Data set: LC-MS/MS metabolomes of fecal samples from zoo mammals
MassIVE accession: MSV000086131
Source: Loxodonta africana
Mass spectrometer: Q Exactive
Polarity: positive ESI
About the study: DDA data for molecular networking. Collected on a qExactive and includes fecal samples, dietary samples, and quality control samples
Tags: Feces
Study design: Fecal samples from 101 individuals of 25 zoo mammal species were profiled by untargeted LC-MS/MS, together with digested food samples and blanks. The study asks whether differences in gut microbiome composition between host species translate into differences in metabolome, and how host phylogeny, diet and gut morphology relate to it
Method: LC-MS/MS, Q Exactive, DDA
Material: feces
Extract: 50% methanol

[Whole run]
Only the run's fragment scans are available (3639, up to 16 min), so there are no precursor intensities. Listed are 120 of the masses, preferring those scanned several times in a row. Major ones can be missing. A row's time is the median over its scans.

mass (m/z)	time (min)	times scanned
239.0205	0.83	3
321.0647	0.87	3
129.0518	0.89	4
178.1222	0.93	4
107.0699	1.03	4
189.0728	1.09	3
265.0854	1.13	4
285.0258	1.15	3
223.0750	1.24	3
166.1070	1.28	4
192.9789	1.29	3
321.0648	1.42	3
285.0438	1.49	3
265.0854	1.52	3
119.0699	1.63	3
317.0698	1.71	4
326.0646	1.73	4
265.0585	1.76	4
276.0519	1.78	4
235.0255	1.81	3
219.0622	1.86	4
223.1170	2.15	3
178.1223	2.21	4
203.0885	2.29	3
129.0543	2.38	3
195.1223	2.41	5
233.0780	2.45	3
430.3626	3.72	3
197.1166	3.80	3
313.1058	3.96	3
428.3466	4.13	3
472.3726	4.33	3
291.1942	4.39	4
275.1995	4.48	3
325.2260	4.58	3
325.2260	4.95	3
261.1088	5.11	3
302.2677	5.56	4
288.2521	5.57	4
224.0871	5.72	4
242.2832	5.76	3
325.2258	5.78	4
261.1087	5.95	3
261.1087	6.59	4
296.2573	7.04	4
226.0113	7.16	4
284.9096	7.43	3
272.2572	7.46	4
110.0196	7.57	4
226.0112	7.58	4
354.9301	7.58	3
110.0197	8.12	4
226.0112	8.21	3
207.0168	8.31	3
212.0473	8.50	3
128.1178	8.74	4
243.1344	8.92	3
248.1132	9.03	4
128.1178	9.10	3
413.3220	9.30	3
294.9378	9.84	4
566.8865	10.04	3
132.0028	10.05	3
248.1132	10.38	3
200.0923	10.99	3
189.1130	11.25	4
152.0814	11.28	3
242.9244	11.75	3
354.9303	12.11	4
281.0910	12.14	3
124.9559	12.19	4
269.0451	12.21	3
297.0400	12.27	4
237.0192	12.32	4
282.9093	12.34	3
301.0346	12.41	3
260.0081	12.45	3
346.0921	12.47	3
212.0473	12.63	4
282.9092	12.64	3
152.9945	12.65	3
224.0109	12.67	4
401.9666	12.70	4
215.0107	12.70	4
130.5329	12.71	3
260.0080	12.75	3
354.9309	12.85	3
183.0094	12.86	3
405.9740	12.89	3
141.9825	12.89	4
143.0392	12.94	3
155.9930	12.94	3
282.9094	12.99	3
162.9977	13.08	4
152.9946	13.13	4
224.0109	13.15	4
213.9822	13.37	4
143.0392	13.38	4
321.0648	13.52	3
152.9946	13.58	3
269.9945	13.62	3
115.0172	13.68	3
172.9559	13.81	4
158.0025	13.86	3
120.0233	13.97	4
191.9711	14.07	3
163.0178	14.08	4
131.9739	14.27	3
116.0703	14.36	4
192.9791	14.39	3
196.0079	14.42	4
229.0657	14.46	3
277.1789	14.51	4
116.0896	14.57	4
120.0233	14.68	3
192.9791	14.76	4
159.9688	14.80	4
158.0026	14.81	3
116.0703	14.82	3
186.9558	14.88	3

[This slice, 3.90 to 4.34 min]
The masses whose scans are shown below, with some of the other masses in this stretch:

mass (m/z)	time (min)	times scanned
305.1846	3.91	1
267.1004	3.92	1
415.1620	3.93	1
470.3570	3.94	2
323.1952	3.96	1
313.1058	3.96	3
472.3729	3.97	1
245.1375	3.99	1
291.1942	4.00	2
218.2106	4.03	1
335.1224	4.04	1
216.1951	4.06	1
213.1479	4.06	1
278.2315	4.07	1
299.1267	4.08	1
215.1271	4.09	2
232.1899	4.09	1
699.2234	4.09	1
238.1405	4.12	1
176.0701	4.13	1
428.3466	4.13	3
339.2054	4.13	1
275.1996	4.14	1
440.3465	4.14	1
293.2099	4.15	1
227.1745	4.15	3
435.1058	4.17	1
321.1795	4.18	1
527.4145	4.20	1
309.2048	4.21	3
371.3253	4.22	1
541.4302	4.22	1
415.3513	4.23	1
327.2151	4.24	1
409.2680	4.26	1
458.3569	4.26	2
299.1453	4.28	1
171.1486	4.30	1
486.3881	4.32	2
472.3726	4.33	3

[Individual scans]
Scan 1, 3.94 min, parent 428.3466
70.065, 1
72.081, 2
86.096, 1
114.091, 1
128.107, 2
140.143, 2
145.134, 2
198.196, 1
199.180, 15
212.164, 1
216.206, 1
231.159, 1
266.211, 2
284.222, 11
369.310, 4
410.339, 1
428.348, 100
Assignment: Ion formula probably C23H46N3O4+.

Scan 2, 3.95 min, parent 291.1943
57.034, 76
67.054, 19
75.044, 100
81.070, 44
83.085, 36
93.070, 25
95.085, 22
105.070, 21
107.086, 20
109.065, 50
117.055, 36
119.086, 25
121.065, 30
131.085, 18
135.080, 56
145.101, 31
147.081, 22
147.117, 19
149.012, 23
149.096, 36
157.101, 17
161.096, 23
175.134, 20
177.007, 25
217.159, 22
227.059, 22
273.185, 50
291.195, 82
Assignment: The ion is C18H27O3+.

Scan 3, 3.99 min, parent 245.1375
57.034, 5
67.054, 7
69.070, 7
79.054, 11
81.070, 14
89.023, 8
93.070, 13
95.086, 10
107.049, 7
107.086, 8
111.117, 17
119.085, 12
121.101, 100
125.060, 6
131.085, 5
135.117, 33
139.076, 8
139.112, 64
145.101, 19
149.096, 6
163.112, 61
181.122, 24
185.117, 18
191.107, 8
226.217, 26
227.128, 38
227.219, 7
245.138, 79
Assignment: Likely formula C12H20O5 ([M+H]+, ion C12H21O5+).
Ranked candidates for C12H20O5 [M+H]+: Pandangolide 1a, CC1CCCCCC(O)C(=O)C(O)CC(=O)O1 (0.09); 6-[5-(carboxymethyl)oxolan-2-yl]hexanoic acid, O=C(O)CCCCCC1CCC(CC(=O)O)O1 (0.05); O=C(O)CCCCCCCC1OC(=O)CC1O (0.03); not listed (0.83)

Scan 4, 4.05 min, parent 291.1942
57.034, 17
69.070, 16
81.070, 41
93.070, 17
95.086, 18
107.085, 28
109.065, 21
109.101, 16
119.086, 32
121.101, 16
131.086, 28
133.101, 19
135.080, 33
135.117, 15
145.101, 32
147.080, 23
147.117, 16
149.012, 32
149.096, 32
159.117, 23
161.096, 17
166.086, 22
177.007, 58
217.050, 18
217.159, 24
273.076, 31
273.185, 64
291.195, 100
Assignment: The ion is C18H27O3+.

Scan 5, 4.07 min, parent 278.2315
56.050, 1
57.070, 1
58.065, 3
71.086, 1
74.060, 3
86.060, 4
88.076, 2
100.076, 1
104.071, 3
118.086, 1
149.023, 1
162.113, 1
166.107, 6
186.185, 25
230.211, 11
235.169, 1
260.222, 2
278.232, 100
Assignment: Likely formula C14H31NO4 ([M+H]+, ion C14H32NO4+).
Ranked candidates for C14H31NO4 [M+H]+: CCCCCCCC[N+]([O-])(CCO)CCOCCO (in silico) (0.18); 3-[2,3-dihydroxypropyl(octyl)amino]propane-1,2-diol, CCCCCCCCN(CC(O)CO)CC(O)CO (0.04); not listed (0.78)

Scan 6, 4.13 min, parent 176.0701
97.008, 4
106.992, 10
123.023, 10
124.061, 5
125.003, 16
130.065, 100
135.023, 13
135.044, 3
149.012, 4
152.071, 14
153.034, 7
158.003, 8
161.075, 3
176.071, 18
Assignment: Likely formula C10H9NO2 ([M+H]+, ion C10H10NO2+).
Ranked candidates for C10H9NO2 [M+H]+: Indole-3-acetic acid, O=C(O)Cc1c[nH]c2ccccc12 (0.47); not listed (0.53)

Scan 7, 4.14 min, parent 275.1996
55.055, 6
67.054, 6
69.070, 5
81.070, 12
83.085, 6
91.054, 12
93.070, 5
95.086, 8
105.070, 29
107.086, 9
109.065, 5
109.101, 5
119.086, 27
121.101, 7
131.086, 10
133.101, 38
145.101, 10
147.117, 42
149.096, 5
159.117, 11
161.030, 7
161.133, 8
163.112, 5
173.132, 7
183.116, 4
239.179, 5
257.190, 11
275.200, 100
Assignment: The ion is C18H27O2+.

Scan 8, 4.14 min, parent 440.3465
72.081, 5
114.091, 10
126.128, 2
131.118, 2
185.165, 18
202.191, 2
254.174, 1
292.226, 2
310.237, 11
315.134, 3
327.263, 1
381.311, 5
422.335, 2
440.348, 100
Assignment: Ion formula probably C24H46N3O4+.

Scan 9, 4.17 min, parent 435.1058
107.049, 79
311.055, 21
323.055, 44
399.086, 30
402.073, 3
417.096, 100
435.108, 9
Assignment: The ion is C24H19O8+.

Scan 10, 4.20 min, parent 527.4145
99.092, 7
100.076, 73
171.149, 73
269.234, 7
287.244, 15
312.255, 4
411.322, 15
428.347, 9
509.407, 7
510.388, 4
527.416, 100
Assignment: Likely formula C28H54N4O5 ([M+H]+, ion C28H55N4O5+).

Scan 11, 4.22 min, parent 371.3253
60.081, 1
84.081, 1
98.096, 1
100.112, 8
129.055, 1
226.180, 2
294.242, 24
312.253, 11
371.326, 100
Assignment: The ion is C21H43N2O3+.

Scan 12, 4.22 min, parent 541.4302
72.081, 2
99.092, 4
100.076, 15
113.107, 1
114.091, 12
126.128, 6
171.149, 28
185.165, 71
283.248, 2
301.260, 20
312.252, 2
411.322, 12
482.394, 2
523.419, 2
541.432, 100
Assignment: Likely formula C29H56N4O5 ([M+H]+, ion C29H57N4O5+). A better scan would help confirm this.

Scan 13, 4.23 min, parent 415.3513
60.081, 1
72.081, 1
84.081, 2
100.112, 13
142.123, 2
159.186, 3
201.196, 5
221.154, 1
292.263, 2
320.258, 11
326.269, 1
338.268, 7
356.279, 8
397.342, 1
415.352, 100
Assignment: Ion formula probably C23H47N2O4+.

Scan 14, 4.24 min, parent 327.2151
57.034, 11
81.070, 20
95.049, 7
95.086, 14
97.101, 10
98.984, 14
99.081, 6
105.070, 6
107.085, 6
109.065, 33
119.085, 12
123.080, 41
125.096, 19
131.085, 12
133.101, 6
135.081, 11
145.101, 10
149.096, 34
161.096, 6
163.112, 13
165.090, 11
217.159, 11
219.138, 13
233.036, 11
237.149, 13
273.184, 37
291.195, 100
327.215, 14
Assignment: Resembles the [M+H-H2O]+ spectrum of FA 18:2;O3 (m/z 311.2217); the precursor differs by +O. Ion formula C18H31O5+. The scaffold is a hypothesis.

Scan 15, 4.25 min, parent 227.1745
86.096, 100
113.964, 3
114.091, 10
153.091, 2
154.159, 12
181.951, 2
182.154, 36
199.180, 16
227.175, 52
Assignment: The ion is C12H23N2O2+.

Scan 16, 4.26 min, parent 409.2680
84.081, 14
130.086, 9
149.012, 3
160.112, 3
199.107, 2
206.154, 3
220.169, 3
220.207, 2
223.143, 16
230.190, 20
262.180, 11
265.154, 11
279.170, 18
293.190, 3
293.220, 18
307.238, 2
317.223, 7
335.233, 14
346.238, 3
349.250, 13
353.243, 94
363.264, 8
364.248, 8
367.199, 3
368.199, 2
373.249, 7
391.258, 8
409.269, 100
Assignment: Likely formula C22H36N2O5 ([M+H]+, ion C22H37N2O5+).

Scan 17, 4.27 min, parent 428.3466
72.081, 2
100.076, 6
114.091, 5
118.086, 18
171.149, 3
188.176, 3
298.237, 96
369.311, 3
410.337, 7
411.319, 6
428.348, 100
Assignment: Ion formula probably C23H46N3O4+.
Ranked candidates for C23H45N3O4 [M+H]+: CC(=O)NCCCCNCCCNC(=O)CCCCCCCCCCCCC(=O)O (in silico) (0.18); not listed (0.82)

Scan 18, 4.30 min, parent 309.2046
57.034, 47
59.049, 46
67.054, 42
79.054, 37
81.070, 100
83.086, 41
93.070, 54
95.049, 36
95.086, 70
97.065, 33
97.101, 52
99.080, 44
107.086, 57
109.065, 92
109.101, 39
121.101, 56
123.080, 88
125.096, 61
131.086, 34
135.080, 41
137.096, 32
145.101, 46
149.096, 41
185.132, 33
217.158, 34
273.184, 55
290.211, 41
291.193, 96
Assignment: The ion is C18H29O4+.

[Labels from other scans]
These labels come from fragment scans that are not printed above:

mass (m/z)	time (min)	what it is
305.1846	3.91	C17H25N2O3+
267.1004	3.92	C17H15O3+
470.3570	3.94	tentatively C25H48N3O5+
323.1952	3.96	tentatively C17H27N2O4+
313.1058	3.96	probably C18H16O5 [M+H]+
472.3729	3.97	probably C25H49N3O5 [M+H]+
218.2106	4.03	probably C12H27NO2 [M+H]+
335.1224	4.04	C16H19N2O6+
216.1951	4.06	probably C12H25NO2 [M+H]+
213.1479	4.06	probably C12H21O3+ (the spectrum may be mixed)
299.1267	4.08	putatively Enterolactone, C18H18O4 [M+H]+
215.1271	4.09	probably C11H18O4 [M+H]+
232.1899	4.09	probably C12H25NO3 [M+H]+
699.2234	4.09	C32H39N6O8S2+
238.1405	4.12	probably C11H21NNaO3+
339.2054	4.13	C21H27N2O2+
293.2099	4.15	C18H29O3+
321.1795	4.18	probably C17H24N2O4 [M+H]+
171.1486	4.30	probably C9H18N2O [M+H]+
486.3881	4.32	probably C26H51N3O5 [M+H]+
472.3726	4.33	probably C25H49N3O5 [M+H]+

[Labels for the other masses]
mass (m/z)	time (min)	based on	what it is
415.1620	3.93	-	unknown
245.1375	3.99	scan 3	probably C12H20O5 [M+H]+
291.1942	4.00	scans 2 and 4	C18H27O3+
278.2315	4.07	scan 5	probably C14H31NO4 [M+H]+
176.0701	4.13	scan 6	probably C10H9NO2 [M+H]+
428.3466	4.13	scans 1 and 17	tentatively C23H46N3O4+
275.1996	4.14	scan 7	C18H27O2+
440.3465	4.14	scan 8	tentatively C24H46N3O4+
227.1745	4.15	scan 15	C12H23N2O2+
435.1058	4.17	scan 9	C24H19O8+
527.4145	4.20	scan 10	probably C28H54N4O5 [M+H]+
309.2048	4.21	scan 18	C18H29O4+
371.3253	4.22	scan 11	C21H43N2O3+
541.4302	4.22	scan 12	probably C29H56N4O5 [M+H]+
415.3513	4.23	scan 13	tentatively C23H47N2O4+
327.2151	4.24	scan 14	C18H31O5+
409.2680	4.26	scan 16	probably C22H36N2O5 [M+H]+
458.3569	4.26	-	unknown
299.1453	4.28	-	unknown